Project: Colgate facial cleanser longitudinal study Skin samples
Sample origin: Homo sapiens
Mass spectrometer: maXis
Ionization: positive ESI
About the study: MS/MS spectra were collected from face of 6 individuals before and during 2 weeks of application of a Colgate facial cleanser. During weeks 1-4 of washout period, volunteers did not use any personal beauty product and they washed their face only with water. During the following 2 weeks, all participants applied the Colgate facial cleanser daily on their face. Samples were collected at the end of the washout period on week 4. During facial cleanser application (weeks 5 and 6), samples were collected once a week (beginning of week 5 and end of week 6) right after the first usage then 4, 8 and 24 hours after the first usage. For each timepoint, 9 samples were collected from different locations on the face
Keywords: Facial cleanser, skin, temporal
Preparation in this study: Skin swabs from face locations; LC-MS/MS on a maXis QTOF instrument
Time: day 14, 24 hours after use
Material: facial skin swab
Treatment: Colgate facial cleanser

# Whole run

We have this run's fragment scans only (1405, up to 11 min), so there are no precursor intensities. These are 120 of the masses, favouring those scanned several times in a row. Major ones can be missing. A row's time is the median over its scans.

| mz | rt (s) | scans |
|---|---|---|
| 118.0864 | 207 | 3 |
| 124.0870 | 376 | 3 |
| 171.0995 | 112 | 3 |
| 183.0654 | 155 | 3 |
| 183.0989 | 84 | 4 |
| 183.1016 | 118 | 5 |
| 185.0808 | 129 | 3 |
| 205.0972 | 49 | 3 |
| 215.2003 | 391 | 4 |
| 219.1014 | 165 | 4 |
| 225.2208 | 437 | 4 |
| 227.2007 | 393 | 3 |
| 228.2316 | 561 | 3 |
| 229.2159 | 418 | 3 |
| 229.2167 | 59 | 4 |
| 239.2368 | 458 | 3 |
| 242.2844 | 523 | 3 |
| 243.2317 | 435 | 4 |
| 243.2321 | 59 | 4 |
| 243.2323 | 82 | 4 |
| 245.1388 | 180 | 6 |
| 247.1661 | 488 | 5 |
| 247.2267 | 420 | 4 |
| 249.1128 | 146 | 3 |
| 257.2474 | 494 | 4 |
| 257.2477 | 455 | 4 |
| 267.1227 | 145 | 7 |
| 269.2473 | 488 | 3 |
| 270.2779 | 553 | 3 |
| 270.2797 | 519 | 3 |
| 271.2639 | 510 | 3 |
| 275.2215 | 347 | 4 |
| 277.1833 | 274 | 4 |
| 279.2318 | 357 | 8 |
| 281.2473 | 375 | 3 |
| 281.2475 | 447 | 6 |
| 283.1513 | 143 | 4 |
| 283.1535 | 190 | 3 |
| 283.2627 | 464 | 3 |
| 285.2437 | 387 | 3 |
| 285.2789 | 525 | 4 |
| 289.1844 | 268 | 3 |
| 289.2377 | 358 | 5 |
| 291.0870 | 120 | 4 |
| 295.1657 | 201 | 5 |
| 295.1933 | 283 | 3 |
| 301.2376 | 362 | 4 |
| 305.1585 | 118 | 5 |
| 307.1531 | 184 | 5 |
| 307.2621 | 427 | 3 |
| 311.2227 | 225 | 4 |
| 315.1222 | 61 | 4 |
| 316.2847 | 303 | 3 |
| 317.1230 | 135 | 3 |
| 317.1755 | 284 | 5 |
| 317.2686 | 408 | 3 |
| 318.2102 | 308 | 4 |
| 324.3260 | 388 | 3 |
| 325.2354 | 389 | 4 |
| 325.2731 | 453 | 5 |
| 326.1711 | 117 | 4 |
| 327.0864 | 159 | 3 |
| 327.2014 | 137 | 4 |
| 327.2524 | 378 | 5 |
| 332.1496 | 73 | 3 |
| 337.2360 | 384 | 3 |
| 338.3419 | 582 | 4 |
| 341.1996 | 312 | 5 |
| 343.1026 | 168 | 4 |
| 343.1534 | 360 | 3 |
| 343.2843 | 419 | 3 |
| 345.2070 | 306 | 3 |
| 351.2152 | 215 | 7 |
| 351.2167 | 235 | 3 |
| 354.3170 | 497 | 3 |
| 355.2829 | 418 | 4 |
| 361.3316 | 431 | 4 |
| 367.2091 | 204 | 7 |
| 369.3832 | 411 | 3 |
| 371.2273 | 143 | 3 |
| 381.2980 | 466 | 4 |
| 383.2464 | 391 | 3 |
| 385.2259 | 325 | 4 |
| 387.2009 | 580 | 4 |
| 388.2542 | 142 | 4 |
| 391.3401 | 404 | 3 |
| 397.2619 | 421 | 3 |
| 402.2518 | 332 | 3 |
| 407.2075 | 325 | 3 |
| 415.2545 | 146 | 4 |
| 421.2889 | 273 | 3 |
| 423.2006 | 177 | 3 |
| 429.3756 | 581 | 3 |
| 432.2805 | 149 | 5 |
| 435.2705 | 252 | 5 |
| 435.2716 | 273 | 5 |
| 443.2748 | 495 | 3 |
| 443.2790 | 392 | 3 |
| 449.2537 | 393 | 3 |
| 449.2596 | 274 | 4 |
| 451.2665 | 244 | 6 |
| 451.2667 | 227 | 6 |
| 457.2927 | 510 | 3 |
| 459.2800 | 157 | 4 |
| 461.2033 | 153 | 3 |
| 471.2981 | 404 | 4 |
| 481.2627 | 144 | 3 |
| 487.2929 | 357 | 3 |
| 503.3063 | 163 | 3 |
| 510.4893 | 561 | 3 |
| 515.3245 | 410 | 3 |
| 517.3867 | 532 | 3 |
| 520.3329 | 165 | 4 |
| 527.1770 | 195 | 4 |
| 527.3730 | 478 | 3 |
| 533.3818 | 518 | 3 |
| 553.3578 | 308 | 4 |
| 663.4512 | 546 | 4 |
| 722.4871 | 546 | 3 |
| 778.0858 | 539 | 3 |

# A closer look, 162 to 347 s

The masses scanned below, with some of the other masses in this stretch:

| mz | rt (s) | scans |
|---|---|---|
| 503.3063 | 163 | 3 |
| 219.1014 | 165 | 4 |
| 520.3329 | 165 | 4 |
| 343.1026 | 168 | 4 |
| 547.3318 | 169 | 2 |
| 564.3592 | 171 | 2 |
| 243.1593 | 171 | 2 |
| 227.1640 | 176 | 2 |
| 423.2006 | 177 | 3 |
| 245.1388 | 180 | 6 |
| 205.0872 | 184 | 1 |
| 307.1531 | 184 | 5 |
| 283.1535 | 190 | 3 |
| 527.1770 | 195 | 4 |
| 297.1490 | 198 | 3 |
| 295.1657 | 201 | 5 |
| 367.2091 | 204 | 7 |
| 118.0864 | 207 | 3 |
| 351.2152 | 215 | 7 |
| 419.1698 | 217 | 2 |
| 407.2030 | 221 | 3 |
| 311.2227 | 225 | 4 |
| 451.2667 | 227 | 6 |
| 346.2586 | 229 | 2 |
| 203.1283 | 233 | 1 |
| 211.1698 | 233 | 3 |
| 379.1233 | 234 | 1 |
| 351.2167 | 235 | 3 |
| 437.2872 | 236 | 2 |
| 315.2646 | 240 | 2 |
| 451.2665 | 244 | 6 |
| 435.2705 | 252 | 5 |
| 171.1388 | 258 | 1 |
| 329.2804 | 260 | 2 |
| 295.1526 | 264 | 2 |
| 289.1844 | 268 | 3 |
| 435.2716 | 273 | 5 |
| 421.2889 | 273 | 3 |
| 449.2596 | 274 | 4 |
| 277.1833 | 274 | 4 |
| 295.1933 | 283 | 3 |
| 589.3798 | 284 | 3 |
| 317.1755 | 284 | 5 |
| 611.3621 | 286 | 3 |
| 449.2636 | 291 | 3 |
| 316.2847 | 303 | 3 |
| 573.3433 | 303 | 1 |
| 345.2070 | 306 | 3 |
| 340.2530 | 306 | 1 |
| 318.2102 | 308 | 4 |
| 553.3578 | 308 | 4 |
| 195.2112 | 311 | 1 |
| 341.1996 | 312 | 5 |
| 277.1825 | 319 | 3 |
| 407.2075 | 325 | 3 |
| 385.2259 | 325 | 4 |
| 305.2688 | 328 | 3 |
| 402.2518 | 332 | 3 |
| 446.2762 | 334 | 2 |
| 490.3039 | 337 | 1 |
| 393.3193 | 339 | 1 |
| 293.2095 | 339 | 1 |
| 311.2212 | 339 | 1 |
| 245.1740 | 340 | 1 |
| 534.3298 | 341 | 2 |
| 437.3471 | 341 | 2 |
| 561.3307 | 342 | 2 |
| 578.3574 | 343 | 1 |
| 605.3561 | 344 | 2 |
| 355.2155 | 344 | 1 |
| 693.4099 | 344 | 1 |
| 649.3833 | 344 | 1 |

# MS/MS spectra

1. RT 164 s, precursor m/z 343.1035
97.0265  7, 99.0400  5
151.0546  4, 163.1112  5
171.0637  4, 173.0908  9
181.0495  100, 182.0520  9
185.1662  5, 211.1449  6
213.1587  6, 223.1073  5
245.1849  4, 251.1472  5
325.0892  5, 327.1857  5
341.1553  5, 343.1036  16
Best ion formula, uncertain: C15H19O9+. May be an in-source fragment. Confidence 0.58.
Fragment ions:
343.1036 = precursor
325.0892 = C15H17O8+ loss of H2O
181.0495 = C9H9O4+
171.0637 = C8H11O4+
163.1112 = C11H15O+
151.0546 = C12H7+

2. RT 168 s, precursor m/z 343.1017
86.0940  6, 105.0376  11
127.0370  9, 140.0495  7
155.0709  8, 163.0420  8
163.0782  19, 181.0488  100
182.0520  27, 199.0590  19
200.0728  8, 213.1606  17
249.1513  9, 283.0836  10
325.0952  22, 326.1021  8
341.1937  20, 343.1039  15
Ion C15H19O9+, likely [M+H]+ of C15H18O9; structure open. A better scan would help confirm this. Confidence 0.76.
Fragment ions:
343.1039 = precursor
199.0590 = C9H11O5+
181.0488 = C9H9O4+
155.0709 = C8H11O3+

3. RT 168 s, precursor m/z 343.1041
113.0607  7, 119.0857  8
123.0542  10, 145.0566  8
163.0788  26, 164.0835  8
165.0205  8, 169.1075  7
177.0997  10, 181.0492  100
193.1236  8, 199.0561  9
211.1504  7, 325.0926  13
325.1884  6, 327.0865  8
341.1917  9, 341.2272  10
Ion C15H19O9+, likely [M+H]+ of C15H18O9; structure open. A better scan would help confirm this. Confidence 0.74.
Fragment ions:
325.0926 = C15H17O8+ loss of H2O
193.1236 = C12H17O2+
181.0492 = C9H9O4+
119.0857 = C9H11+
113.0607 = C6H9O2+

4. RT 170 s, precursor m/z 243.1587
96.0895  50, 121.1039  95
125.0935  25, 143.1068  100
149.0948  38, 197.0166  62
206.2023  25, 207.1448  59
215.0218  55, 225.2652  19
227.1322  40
Best ion formula, uncertain: C13H23O4+. A better scan would help confirm this.

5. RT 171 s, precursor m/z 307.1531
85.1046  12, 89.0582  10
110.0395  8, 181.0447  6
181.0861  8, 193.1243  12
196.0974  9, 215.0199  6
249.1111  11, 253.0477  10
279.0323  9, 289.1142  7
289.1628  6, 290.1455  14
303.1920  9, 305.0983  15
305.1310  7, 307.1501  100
Best ion formula, uncertain: C15H24NaO5+. A better scan would help confirm this.

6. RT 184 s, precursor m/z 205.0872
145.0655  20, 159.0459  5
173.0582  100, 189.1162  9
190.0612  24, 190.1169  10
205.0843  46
Composition C12H13O3+; not identified further. Confidence 1.00.
Fragment ions:
205.0843 = precursor
173.0582 = C11H9O2+ loss of CH4O
145.0655 = C10H9O+ loss of C2H4O2

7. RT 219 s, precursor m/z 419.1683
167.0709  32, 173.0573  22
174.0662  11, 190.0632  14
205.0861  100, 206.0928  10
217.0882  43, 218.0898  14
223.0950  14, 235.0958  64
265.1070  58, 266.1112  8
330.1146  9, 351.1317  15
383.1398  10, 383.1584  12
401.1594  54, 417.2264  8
syringaresinol, COc1cc(C2OCC3C(c4cc(OC)c(O)c(OC)c4)OCC23)cc(OC)c1O or a close isomer (C22H26O8, [M+H]+). Confidence 0.93.
Possible structures for C22H26O8 [M+H]+ (probability):
0.41 syringaresinol, COc1cc(C2OCC3C(c4cc(OC)c(O)c(OC)c4)OCC23)cc(OC)c1O
0.59 other
Fragment ions:
401.1594 = C22H25O7+ loss of H2O
265.1070 = C14H17O5+
235.0958 = C13H15O4+
223.0950 = C12H15O4+
205.0861 = C12H13O3+
167.0709 = C9H11O3+

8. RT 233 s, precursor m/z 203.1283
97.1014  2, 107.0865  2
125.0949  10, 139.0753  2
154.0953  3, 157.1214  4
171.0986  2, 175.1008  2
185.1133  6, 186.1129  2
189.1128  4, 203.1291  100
Ion C10H19O4+, likely [M+H]+ of C10H18O4; structure open. Confidence 0.94.
Possible structures for C10H18O4 [M+H]+ (probability):
0.45 COC(=O)CCCCCCCC(=O)O
0.21 Sebacic acid, O=C(O)CCCCCCCCC(=O)O
0.34 other
Fragment ions:
203.1291 = precursor
189.1128 = C9H17O4+ loss of CH2
157.1214 = C9H17O2+ loss of CH2O2
139.0753 = C8H11O2+
125.0949 = C8H13O+ loss of C2H6O3
107.0865 = C8H11+
97.1014 = C7H13+

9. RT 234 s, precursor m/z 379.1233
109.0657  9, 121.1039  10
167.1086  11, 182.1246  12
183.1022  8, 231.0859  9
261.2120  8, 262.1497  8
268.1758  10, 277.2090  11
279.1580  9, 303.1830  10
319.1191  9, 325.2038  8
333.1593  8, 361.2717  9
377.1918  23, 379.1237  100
By mass alone: 109.0657 C7H9O+. No confident formula. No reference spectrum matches.

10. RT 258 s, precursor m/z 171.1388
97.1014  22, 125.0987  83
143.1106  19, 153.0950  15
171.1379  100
Best ion formula, uncertain: C10H19O2+.

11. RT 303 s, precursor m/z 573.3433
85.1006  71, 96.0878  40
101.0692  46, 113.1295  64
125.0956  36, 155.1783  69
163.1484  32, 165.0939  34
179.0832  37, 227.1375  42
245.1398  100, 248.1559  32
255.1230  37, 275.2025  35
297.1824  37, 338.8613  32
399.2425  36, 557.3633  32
By mass alone: 163.1484 C12H19+, 155.1783 C11H23+, 85.1006 C6H13+. No confident formula. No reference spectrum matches.

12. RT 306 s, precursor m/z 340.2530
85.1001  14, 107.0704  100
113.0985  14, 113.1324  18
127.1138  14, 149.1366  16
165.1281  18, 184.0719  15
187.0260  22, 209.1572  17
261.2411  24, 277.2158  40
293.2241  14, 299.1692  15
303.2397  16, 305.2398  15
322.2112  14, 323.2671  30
By mass alone: 113.1324 C8H17+, 107.0704 C4H11O3+, 85.1001 C6H13+. No confident formula. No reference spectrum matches.

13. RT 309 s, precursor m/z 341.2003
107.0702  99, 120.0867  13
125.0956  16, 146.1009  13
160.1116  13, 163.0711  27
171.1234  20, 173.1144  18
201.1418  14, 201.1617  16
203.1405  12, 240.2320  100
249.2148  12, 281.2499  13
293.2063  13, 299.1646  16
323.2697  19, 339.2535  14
Best ion formula, uncertain: C15H33O6S+. A better scan would help confirm this. Some main peaks are unassigned, so the spectrum may be mixed.

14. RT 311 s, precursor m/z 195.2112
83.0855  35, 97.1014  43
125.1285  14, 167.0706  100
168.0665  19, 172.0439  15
By mass alone: 97.1014 C7H13+, 83.0855 C6H11+. No confident formula. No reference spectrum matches.

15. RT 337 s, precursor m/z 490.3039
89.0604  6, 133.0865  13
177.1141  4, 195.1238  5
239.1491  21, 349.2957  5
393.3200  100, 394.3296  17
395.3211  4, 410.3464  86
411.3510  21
Ion C21H48NO9S+, likely [M+NH4]+ of C21H44O9S; structure open. Confidence 0.94. Likely class: Organic sulfuric acids and derivatives.
Possible structures for C21H44O9S [M+NH4]+ (probability):
0.17 CCCCCCCCCCCOCCOCCOCCOCCOCCOS(=O)(=O)O (in silico)
0.83 other
Fragment ions:
393.3200 = C21H45O6+ loss of H3NO3S
349.2957 = C19H41O5+
239.1491 = C10H23O6+
195.1238 = C8H19O5+
133.0865 = C6H13O3+
89.0604 = C4H9O2+

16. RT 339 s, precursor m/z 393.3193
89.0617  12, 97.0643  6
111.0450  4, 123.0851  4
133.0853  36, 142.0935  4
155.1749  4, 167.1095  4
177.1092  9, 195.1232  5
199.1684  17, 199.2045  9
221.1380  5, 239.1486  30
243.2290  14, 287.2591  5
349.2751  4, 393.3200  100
Best ion formula, uncertain: C21H45O6+. Confidence 0.60.
Possible structures for C21H44O6 [M+H]+ (probability):
0.29 2-[2-[2-[2-(2-undecoxyethoxy)ethoxy]ethoxy]ethoxy]ethanol, CCCCCCCCCCCOCCOCCOCCOCCOCCO
0.04 CCCCCCCC(C)CCOCCOCCOCCOCCOCCO
0.04 CCCCCCC(C)CCCOCCOCCOCCOCCOCCO
0.03 CCCC(C)CCCCCCOCCOCCOCCOCCOCCO
0.60 other
Fragment ions:
393.3200 = precursor
287.2591 = C17H35O3+
239.1486 = C10H23O6+
199.2045 = C13H27O+
199.1684 = C12H23O2+
195.1232 = C8H19O5+
111.0450 = C6H7O2+
97.0643 = C6H9O+

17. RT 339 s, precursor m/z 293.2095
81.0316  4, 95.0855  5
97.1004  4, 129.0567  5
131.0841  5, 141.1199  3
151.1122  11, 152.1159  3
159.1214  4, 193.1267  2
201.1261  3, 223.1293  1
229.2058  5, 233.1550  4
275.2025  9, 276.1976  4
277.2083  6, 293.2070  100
By mass alone: 151.1122 C10H15O+, 97.1004 C7H13+, 95.0855 C7H11+. No confident formula. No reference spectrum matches.

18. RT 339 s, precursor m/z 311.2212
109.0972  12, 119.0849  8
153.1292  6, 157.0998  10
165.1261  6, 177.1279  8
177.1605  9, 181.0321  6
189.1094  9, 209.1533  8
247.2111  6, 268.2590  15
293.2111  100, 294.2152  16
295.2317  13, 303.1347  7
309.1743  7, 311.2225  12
Ion C18H31O4+, likely [M+H]+ of C18H30O4; structure open. Confidence 0.97.
Fragment ions:
311.2225 = precursor
293.2111 = C18H29O3+ loss of H2O
209.1533 = C13H21O2+
177.1279 = C12H17O+
165.1261 = C11H17O+
157.0998 = C12H13+
119.0849 = C9H11+

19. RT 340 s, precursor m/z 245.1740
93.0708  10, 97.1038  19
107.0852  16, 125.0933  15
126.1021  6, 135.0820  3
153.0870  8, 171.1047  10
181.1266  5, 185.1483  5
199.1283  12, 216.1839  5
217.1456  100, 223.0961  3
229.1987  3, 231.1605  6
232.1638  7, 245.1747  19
Composition C13H25O4+; not identified further. A better scan would help confirm this. Some main peaks are unassigned, so the spectrum may be mixed.

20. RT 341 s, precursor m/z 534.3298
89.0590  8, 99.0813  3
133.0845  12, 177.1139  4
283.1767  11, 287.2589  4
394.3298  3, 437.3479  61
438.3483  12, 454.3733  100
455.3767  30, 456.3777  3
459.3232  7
Ion C23H52NO10S+, likely [M+NH4]+ of C23H48O10S; structure open.

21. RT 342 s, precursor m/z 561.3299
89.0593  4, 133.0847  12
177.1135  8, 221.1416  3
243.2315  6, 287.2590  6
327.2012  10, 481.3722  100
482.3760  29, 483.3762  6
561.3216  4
[M+H]+ of C25H52O11S; probably CCCCCCCCCCCOCCOCCOCCOCCOCCOCCOCCOS(=O)(=O)O or a near isomer. Confidence 0.74.
Fragment ions:
481.3722 = C25H53O8+ loss of SO3
327.2012 = C14H31O8+
287.2590 = C17H35O3+
243.2315 = C15H31O2+
133.0847 = C6H13O3+
89.0593 = C4H9O2+

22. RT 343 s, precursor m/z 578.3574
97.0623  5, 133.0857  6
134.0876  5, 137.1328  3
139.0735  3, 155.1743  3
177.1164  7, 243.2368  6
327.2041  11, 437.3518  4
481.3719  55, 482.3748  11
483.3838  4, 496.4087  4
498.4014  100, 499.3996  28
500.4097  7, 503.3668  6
Appears at about the same time as scan 21, and the two masses fit one molecule, C25H52O11S, as [M+H]+ there and [M+NH4]+ here. The ion is then C25H56NO11S+.

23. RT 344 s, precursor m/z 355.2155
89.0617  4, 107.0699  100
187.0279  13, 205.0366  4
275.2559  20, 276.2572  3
[M+H]+ of C16H34O6S; probably 2-(2-dodecoxyethoxy)ethyl hydrogen sulfate, CCCCCCCCCCCCOCCOCCOS(=O)(=O)O or a near isomer. Confidence 0.74.
Fragment ions:
275.2559 = C16H35O3+ loss of SO3
187.0279 = C4H11O6S+
107.0699 = C4H11O3+

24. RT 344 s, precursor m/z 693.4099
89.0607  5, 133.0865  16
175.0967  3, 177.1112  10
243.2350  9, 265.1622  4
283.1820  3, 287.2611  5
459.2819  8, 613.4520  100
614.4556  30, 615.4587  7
Best ion formula, uncertain: C31H65O14S+. Confidence 0.61.
Possible structures for C31H64O14S [M+H]+ (probability):
0.17 CCCCCCCCCCCOCCOCCOCCOCCOCCOCCOCCOCCOCCOCCOS(=O)(=O)O (in silico)
0.83 other
Fragment ions:
613.4520 = C31H65O11+ loss of SO3
459.2819 = C20H43O11+
177.1112 = C8H17O4+
133.0865 = C6H13O3+
89.0607 = C4H9O2+

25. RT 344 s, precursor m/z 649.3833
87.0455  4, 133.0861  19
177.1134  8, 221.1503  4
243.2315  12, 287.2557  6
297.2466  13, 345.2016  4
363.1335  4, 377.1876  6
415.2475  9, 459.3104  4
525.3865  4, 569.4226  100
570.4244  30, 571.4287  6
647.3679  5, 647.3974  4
Ion C29H61O13S+, likely [M+H]+ of C29H60O13S; structure open. Confidence 0.81. Likely class: Organic sulfuric acids and derivatives.
Possible structures for C29H60O13S [M+H]+ (probability):
0.19 CCCCCCCCCCCOCCOCCOCCOCCOCCOCCOCCOCCOCCOS(=O)(=O)O (in silico)
0.81 other
Fragment ions:
569.4226 = C29H61O10+ loss of SO3
287.2557 = C17H35O3+
243.2315 = C15H31O2+
133.0861 = C6H13O3+

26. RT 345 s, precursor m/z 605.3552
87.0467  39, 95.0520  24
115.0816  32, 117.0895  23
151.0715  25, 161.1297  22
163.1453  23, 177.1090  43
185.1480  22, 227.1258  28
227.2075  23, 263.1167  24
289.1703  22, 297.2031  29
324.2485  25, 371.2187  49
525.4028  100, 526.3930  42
Composition C27H57O12S+; not identified further. A better scan would help confirm this.

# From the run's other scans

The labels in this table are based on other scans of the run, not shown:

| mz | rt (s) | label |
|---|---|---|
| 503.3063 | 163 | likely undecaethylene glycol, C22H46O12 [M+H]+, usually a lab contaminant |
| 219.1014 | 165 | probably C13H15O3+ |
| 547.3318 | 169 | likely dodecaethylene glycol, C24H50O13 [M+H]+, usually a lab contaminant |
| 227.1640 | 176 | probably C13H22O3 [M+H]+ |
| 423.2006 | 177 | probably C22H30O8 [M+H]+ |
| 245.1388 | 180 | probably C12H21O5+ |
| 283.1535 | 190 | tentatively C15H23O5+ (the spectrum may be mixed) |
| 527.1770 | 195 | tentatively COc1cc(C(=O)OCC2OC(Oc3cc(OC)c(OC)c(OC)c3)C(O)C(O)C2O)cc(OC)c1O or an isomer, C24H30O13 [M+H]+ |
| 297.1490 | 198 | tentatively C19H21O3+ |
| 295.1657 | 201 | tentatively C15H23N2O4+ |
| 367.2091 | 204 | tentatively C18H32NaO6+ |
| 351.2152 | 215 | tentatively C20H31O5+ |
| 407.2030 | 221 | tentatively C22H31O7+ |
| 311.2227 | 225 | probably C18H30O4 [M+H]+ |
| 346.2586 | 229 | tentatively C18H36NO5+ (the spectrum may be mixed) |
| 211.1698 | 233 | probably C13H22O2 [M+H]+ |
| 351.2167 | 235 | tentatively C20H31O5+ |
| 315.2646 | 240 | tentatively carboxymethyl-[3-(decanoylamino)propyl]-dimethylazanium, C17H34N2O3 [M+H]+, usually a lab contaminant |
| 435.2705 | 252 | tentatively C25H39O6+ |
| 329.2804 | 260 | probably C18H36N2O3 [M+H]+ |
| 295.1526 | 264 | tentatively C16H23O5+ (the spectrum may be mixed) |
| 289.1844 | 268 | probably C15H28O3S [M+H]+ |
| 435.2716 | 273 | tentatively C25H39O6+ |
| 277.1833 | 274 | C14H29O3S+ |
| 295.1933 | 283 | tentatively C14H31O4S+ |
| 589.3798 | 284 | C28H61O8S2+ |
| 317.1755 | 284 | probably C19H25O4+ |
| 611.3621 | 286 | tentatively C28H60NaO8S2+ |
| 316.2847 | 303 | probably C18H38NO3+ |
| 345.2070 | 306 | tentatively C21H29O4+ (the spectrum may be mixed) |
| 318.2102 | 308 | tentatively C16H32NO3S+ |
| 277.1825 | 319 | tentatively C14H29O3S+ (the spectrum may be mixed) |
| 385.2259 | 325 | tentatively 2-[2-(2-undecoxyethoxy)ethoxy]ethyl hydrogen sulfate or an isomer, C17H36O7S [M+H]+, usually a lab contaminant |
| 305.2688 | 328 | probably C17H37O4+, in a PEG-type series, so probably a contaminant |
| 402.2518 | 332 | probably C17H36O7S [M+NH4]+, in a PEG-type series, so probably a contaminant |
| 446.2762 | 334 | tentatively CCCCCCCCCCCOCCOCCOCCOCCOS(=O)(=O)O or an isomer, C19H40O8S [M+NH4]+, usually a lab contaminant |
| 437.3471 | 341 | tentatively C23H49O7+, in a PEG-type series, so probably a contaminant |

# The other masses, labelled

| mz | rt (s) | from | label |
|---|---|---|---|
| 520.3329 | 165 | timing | probably [M+NH4]+ of the molecule that gives 503.3063 (likely undecaethylene glycol), usually a lab contaminant |
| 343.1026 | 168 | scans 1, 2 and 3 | probably C15H18O9 [M+H]+ |
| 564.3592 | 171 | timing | probably [M+NH4]+ of the molecule that gives 547.3318 (likely dodecaethylene glycol), usually a lab contaminant |
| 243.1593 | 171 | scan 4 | tentatively C13H23O4+ |
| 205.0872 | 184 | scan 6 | C12H13O3+ |
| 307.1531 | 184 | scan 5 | tentatively C15H24NaO5+ |
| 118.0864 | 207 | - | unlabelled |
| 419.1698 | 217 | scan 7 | syringaresinol or an isomer, C22H26O8 [M+H]+ |
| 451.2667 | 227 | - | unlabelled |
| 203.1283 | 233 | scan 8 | probably C10H18O4 [M+H]+ |
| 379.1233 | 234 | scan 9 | unlabelled |
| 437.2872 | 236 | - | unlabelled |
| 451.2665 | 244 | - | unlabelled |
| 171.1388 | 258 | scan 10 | tentatively C10H19O2+ |
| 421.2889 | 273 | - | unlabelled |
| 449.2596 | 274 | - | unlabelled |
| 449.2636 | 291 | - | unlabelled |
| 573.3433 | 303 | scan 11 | unlabelled |
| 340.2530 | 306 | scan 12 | unlabelled |
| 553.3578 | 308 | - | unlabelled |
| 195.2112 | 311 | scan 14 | unlabelled |
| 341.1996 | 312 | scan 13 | tentatively C15H33O6S+ (the spectrum may be mixed) |
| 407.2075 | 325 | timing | probably [M+Na]+ of the molecule that gives 385.2259 (C17H36O7S), usually a lab contaminant |
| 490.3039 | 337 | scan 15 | probably C21H44O9S [M+NH4]+, in a PEG-type series, so probably a contaminant |
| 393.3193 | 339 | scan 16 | tentatively C21H45O6+, in a PEG-type series, so probably a contaminant |
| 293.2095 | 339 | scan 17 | unlabelled |
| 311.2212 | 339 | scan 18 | probably C18H30O4 [M+H]+ |
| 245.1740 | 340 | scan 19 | probably C13H25O4+ (the spectrum may be mixed) |
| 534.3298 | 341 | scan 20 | probably C23H48O10S [M+NH4]+, in a PEG-type series, so probably a contaminant |
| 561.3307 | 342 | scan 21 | likely CCCCCCCCCCCOCCOCCOCCOCCOCCOCCOCCOS(=O)(=O)O or an isomer, C25H52O11S [M+H]+, usually a lab contaminant |
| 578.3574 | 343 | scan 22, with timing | probably [M+NH4]+ of the molecule that gives 561.3307 (likely CCCCCCCCCCCOCCOCCOCCOCCOCCOCCOCCOS(=O)(=O)O or an isomer), usually a lab contaminant |
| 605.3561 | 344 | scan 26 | probably C27H57O12S+ |
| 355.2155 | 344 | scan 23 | likely 2-(2-dodecoxyethoxy)ethyl hydrogen sulfate or an isomer, C16H34O6S [M+H]+, usually a lab contaminant |
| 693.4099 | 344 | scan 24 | tentatively C31H65O14S+ |
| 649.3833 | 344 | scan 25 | probably C29H60O13S [M+H]+ |

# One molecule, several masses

- At 163 s, 2 masses probably come from one molecule, likely undecaethylene glycol (C22H46O12), usually a lab contaminant: 503.3063 [M+H]+ and 520.3329 [M+NH4]+.
- At 169 s, 2 masses probably come from one molecule, likely dodecaethylene glycol (C24H50O13), usually a lab contaminant: 547.3318 [M+H]+ and 564.3592 [M+NH4]+.
- At 325 s, 2 masses probably come from one molecule, tentatively 2-[2-(2-undecoxyethoxy)ethoxy]ethyl hydrogen sulfate or an isomer (C17H36O7S), usually a lab contaminant: 385.2259 [M+H]+ and 407.2075 [M+Na]+.
- At 342 s, 2 masses probably come from one molecule, likely CCCCCCCCCCCOCCOCCOCCOCCOCCOCCOCCOS(=O)(=O)O or an isomer (C25H52O11S), usually a lab contaminant: 561.3307 [M+H]+ and 578.3574 [M+NH4]+.